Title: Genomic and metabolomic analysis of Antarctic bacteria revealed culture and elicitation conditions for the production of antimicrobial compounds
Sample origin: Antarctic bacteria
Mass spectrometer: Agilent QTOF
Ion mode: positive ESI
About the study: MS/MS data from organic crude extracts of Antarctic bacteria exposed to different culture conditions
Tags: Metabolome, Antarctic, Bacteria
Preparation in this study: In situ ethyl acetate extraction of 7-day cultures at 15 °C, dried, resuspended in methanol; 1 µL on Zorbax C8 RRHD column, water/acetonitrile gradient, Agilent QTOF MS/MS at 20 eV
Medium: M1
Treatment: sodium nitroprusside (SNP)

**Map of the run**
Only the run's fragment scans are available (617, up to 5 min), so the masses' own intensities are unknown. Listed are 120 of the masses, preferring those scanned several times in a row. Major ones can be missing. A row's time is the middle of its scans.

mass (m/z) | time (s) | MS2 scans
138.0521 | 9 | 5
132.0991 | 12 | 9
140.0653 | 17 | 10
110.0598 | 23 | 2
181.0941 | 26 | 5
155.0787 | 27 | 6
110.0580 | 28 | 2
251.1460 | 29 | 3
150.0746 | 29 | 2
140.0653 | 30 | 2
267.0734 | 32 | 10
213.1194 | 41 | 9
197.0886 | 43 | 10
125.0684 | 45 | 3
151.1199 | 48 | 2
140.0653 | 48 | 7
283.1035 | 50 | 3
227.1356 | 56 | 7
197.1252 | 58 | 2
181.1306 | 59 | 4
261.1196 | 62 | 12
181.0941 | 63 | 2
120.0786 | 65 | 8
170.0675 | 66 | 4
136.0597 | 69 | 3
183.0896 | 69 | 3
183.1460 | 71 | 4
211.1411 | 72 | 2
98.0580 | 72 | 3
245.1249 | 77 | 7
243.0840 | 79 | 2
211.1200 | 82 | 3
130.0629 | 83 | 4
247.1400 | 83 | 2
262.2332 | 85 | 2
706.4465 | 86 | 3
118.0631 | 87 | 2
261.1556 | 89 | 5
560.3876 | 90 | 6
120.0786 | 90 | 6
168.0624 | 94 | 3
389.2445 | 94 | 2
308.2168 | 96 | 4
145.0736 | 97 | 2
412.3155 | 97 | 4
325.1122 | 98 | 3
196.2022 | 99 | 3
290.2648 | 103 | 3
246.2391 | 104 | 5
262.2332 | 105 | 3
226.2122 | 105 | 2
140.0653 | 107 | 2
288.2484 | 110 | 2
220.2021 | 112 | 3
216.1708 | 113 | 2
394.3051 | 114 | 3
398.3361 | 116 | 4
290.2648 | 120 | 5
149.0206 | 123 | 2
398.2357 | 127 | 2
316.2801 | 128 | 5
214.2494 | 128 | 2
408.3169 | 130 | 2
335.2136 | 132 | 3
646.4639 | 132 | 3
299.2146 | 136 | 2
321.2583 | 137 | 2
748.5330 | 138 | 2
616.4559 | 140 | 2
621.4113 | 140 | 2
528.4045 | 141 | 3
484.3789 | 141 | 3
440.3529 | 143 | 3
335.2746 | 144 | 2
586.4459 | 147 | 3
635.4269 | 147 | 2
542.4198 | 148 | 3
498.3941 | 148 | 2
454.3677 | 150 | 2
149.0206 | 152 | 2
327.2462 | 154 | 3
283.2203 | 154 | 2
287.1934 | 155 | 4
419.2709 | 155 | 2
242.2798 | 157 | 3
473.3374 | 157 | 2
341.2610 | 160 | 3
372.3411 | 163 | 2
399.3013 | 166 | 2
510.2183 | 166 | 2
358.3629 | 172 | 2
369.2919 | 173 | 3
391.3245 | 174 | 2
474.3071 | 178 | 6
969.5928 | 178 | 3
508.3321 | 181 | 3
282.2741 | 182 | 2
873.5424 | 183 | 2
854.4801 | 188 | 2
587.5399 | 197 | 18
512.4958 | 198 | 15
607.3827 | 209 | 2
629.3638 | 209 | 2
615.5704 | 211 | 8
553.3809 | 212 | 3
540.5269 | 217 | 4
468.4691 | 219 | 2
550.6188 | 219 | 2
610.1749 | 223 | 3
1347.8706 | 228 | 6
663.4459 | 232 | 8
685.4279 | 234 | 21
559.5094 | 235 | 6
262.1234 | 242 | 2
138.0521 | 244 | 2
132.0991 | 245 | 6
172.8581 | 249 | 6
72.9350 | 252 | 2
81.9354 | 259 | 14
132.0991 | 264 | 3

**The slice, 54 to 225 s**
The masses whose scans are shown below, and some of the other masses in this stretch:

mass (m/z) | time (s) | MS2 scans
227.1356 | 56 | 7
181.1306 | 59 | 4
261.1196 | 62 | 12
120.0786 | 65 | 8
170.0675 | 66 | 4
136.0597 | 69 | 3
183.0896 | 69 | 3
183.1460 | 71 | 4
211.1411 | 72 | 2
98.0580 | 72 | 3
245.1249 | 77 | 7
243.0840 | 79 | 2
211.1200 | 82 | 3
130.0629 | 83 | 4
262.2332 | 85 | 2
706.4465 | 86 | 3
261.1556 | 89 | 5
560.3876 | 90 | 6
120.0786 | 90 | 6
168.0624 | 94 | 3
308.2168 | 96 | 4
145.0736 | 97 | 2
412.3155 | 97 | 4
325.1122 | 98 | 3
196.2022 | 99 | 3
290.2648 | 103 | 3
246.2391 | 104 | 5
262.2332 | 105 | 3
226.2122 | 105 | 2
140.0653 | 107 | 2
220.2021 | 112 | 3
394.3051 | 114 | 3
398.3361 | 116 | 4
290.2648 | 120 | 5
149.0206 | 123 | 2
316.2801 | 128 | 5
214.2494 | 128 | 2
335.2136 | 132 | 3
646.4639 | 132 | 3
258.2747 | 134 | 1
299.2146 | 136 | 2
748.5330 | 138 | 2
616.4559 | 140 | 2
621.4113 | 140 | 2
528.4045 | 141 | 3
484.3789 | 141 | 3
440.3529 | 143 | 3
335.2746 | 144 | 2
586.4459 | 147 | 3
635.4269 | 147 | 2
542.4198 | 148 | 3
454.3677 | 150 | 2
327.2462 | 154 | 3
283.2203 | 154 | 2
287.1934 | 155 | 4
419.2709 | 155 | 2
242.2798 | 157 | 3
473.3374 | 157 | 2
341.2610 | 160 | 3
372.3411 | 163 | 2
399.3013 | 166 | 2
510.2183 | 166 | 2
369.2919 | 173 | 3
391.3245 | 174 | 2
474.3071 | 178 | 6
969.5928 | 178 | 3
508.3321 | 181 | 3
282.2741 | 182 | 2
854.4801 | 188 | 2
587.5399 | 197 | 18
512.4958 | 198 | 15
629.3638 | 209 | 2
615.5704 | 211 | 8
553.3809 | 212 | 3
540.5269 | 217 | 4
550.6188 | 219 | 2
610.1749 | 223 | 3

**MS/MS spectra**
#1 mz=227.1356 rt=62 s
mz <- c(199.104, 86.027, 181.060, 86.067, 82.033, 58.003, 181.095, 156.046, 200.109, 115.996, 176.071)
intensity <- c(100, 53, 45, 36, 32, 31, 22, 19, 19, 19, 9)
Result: Tentative composition C11H19N2O3+. This scan alone may not settle the call.

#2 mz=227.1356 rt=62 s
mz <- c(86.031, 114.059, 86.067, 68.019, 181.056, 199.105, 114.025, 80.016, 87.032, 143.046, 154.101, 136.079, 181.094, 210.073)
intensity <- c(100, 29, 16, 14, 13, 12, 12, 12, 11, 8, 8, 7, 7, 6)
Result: Tentative composition C11H19N2O3+. This scan alone may not settle the call. Much of the strong signal is not assigned to this ion.

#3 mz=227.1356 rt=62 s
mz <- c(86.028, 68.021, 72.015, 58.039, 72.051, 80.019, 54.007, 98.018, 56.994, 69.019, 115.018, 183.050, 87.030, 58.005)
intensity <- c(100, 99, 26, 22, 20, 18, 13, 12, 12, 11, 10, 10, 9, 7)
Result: Tentative composition C11H19N2O3+. This scan alone may not settle the call. Much of the strong signal is not assigned to this ion.

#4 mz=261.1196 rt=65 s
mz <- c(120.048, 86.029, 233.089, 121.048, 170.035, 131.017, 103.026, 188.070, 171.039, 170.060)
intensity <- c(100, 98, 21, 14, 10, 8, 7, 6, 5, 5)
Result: Tentative composition C14H17N2O3+. This scan alone may not settle the call.

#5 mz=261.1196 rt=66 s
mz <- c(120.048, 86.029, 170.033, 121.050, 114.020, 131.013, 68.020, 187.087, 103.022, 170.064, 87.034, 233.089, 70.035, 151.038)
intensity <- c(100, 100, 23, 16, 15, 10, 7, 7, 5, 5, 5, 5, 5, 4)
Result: Tentative composition C14H17N2O3+. This scan alone may not settle the call. Much of the strong signal is not assigned to this ion.

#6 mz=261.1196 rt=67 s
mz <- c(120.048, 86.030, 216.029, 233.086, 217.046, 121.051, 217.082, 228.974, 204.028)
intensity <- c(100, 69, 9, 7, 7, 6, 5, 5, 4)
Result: Composition C14H17N2O3+; not identified further. This scan alone may not settle the call.

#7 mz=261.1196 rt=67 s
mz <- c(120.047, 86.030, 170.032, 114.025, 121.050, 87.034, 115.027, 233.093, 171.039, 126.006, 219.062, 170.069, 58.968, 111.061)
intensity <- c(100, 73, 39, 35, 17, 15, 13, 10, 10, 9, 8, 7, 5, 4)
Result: Tentative composition C14H17N2O3+. This scan alone may not settle the call. Much of the strong signal is not assigned to this ion.

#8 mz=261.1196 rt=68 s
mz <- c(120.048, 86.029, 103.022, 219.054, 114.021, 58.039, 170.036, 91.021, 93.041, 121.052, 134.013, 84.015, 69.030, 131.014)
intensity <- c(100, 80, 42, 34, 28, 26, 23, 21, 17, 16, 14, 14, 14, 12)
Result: Composition C14H17N2O3+; not identified further. This scan alone may not settle the call. Much of the strong signal is not assigned to this ion.

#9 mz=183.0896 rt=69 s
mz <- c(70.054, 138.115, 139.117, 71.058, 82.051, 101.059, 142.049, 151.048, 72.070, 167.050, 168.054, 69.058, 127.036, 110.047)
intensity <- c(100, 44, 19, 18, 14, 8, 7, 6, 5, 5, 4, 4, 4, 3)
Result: Composition C12H11N2+; not identified further. This scan alone may not settle the call. Much of the strong signal is not assigned to this ion.

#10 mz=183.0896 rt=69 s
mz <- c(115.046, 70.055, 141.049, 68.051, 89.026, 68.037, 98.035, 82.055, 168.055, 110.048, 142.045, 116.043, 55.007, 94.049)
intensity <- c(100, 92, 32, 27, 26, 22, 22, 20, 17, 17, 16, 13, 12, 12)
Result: Composition C12H11N2+; not identified further. This scan alone may not settle the call. Much of the strong signal is not assigned to this ion.

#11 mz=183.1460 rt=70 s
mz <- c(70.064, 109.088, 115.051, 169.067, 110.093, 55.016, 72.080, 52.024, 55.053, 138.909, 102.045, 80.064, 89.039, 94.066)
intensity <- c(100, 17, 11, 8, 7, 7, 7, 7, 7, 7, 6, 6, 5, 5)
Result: By mass alone: 72.080 C4H10N+, 70.064 C4H8N+, 55.053 C4H7+.

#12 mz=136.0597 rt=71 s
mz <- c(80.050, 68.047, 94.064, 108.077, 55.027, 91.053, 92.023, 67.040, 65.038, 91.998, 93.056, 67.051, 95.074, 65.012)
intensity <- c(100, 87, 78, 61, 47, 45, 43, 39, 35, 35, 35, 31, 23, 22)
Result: By mass alone: 55.027 C2H3N2+.

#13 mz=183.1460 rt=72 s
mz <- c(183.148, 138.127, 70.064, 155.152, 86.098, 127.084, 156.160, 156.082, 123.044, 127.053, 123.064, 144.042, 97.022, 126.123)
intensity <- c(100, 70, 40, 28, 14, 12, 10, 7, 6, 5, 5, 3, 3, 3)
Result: Precursor loses CO to 155.152, C4H8 to 127.084. By mass alone: 155.152 C9H19N2+.

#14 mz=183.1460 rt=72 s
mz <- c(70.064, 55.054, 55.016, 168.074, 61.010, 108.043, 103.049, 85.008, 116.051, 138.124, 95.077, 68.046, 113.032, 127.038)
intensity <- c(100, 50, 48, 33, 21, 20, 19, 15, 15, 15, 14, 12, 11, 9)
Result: Precursor loses CH3NO to 138.124. By mass alone: 55.016 C3H3O+.

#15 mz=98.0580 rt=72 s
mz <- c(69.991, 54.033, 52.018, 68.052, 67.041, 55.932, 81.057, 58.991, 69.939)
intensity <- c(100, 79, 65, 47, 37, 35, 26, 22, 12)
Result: By mass alone: 54.033 C3H4N+, 52.018 C3H2N+.

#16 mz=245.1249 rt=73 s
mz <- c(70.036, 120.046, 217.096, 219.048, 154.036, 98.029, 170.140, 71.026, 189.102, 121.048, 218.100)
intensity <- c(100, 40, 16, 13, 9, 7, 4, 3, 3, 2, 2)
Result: Tentative composition C14H17N2O2+. This scan alone may not settle the call.

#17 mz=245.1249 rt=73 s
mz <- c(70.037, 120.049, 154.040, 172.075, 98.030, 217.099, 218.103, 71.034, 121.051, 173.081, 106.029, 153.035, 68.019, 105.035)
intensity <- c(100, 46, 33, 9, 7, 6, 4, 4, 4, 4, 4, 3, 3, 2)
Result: Tentative composition C14H17N2O2+. This scan alone may not settle the call. Much of the strong signal is not assigned to this ion.

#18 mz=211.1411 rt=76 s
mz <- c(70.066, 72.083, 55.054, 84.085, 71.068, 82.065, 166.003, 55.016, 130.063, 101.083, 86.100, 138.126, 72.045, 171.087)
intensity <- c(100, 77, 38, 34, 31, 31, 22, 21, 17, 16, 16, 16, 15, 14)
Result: C11H19N2O2+; most likely C11H18N2O2 as [M+H]+. No structure assigned. This scan alone may not settle the call.
Fragment ions: m/z 138.126 C9H16N+; m/z 130.063 C9H8N+; m/z 82.065 C5H8N+; m/z 72.045 C3H6NO+; m/z 70.066 C4H8N+; m/z 55.054 C4H7+
Ranked candidates for C11H18N2O2 [M+H]+: 0.14 Cyclo(proline-leucine), CC(C)CC1NC(=O)C2CCCN2C1=O; 0.86 something else

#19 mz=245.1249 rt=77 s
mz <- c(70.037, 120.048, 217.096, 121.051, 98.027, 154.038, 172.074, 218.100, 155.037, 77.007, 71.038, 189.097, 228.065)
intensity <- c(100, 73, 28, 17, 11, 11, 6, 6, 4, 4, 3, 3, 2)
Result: Tentative composition C14H17N2O2+. This scan alone may not settle the call.

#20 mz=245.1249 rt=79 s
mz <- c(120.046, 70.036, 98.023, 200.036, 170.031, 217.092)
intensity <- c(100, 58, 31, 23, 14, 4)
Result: Tentative composition C14H17N2O2+. This scan alone may not settle the call.

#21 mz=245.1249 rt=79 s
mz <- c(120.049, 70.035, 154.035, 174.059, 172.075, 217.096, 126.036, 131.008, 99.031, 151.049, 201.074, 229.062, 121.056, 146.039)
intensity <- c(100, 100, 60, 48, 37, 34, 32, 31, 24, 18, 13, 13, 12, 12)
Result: Tentative composition C14H17N2O2+. This scan alone may not settle the call. Much of the strong signal is not assigned to this ion.

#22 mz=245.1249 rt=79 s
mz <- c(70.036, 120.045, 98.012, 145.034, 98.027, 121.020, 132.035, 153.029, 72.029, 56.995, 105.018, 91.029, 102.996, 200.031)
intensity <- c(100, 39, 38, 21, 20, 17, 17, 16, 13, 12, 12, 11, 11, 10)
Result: Tentative composition C14H17N2O2+. This scan alone may not settle the call. Much of the strong signal is not assigned to this ion.

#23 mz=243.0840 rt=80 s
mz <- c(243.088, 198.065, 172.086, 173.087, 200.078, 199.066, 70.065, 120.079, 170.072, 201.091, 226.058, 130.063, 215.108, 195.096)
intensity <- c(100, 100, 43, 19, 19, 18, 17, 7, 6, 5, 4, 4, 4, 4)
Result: Likely lumichrome, Cc1cc2nc3[nH]c(=O)[nH]c(=O)c3nc2cc1C or a close isomer (C12H10N4O2, [M+H]+). This scan alone may not settle the call.
Fragment ions: m/z 243.088 precursor; m/z 226.058 C12H8N3O2+; m/z 198.065 C11H8N3O+; m/z 172.086 C10H10N3+
Ranked candidates for C12H10N4O2 [M+H]+: 0.47 lumichrome, Cc1cc2nc3[nH]c(=O)[nH]c(=O)c3nc2cc1C; 0.03 6,8-dimethyl-1H-benzo[g]pteridine-2,4-dione, Cc1cc(C)c2nc3c(=O)[nH]c(=O)[nH]c3nc2c1; 0.50 something else

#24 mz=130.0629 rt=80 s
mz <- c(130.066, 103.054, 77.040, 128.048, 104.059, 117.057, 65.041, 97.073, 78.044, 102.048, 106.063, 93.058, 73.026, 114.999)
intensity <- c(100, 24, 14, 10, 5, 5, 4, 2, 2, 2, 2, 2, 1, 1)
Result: C9H8N+; most likely C9H7N as [M+H]+. No structure assigned.
Fragment ions: m/z 130.066 precursor; m/z 103.054 C8H7+; m/z 77.040 C6H5+
Ranked candidates: 0.31 Isoquinoline, c1ccc2cnccc2c1 as [M+H]+; 0.08 Quinoline, c1ccc2ncccc2c1 as [M+H]+; 0.07 Indole-3-carbinol, OCc1c[nH]c2ccccc12 as [M+H-H2O]+; 0.54 something else

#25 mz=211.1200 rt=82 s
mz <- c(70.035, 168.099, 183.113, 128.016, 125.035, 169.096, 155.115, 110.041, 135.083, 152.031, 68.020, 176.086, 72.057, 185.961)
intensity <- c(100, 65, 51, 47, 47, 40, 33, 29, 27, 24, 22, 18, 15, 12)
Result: Tentative composition C14H15N2+. This scan alone may not settle the call.

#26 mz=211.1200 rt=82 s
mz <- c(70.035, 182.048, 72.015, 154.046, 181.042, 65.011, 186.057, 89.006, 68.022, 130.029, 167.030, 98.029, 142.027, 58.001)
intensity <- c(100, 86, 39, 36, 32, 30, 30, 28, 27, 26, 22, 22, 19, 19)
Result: Tentative composition C14H15N2+. This scan alone may not settle the call. Much of the strong signal is not assigned to this ion.

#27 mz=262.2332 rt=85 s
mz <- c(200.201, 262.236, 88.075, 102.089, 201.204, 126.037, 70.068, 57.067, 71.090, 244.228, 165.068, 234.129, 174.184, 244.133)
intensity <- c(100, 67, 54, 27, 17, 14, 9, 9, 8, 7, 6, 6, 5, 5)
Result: Unknown.

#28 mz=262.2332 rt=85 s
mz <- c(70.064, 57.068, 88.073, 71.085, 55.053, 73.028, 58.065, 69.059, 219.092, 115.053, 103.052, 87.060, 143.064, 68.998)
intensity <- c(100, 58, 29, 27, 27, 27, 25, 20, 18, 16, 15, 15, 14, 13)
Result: By mass alone: 71.085 C5H11+, 58.065 C3H8N+, 55.053 C4H7+.

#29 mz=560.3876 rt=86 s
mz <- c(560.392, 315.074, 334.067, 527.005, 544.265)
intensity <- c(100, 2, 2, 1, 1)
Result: Tentative composition C33H54NO6+. This scan alone may not settle the call.

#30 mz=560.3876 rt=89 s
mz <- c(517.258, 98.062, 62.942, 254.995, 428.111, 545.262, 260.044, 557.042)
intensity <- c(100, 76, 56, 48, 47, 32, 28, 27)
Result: Tentative composition C33H54NO6+. This scan alone may not settle the call.

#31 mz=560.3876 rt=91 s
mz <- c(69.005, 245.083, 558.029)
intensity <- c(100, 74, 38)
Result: Tentative composition C33H54NO6+. This scan alone may not settle the call.

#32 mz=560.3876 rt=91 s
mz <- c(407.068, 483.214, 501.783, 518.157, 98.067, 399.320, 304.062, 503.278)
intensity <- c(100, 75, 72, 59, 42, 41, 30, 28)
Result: Tentative composition C33H54NO6+. This scan alone may not settle the call.

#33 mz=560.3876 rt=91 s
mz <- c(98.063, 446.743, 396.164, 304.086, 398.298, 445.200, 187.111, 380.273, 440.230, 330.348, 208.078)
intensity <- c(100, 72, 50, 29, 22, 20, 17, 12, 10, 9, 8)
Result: Tentative composition C33H54NO6+. This scan alone may not settle the call.

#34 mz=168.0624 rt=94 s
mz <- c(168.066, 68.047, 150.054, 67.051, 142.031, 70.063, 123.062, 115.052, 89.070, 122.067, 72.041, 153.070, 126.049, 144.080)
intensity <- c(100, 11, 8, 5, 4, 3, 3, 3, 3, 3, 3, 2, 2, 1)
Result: By mass alone: 89.070 C3H9N2O+.

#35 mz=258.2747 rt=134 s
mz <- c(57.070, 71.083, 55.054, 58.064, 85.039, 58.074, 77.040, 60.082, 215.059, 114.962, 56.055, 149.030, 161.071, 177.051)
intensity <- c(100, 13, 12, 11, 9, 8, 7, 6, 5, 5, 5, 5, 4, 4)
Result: By mass alone: 58.064 C3H8N+, 57.070 C4H9+, 55.054 C4H7+.

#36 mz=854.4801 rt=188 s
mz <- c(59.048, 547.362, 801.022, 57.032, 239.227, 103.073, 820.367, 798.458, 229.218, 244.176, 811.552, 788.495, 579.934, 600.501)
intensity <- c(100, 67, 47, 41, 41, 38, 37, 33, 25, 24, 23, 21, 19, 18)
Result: By mass alone: 59.048 C3H7O+, 57.032 C3H5O+.

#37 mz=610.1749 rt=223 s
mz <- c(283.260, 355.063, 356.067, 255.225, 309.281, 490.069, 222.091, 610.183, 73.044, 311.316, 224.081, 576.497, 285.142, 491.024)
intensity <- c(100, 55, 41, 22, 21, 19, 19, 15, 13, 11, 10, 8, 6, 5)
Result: Likely siloxane background ion. This scan alone may not settle the call.

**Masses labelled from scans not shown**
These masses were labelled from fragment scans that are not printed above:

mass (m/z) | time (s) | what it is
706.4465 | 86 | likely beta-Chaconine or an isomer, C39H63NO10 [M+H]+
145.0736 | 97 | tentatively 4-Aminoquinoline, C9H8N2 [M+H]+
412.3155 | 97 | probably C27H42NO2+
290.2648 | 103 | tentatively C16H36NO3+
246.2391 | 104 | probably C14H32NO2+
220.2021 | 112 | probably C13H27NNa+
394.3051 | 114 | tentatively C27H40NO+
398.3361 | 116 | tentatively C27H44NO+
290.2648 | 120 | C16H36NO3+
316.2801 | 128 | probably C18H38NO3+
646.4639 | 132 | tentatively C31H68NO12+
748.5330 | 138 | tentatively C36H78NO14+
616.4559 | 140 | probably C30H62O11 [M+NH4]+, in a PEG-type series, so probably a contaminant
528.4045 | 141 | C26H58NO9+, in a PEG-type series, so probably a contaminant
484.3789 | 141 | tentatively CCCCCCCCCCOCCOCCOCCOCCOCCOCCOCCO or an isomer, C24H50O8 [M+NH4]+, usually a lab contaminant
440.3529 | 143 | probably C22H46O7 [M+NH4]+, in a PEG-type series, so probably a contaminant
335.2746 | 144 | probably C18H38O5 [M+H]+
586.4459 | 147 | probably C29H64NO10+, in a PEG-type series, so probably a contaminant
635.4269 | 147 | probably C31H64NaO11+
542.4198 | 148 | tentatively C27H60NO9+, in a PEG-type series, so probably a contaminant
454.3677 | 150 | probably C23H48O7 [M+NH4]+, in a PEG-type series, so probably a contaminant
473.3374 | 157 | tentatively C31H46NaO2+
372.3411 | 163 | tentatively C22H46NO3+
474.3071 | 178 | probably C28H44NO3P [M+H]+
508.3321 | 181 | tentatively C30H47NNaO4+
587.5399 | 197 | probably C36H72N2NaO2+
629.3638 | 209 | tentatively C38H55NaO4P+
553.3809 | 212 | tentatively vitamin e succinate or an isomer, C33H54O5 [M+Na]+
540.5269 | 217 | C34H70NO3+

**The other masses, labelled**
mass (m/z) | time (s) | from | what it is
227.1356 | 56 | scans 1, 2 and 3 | tentatively C11H19N2O3+
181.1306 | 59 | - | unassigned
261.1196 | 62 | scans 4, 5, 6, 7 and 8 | tentatively C14H17N2O3+
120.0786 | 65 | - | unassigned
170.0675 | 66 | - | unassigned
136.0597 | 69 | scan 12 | unassigned
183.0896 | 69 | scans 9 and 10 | probably C12H11N2+ (the spectrum may be mixed)
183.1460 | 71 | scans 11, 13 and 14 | unassigned
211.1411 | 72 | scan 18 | probably C11H18N2O2 [M+H]+
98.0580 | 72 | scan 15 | unassigned
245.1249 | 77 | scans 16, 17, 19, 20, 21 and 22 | tentatively C14H17N2O2+
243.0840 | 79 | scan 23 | likely lumichrome or an isomer, C12H10N4O2 [M+H]+
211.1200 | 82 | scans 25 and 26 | tentatively C14H15N2+
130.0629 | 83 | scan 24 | probably C9H7N [M+H]+
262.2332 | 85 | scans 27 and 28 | unassigned
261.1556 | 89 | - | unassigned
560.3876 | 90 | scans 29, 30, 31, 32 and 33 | tentatively C33H54NO6+
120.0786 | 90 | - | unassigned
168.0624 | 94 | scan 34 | unassigned
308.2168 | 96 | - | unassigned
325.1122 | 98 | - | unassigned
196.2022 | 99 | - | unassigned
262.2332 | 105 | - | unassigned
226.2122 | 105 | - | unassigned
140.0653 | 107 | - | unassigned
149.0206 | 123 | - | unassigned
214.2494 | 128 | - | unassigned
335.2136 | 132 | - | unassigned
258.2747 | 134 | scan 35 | unassigned
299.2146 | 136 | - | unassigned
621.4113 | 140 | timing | probably [M+Na]+ of the molecule that gives 616.4559 (C30H62O11), in a PEG-type series, so probably a contaminant
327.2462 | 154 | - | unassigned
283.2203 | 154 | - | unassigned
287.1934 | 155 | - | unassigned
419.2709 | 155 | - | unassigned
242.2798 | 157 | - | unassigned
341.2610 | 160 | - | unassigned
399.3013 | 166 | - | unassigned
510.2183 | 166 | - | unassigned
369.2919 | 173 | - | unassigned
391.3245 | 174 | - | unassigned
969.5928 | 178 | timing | probably [2M+Na]+ of the molecule that gives 474.3071 (C28H44NO3P)
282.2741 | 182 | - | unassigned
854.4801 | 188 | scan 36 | unassigned
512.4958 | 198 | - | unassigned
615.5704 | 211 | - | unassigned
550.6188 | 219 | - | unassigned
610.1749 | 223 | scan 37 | probably a siloxane background ion

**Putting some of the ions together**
- At 140 s, 2 masses probably come from one molecule, C30H62O11, in a PEG-type series, so probably a contaminant: 616.4559 [M+NH4]+ and 621.4113 [M+Na]+.
- At 178 s, 2 masses probably come from one molecule, C28H44NO3P: 474.3071 [M+H]+ and 969.5928 [2M+Na]+.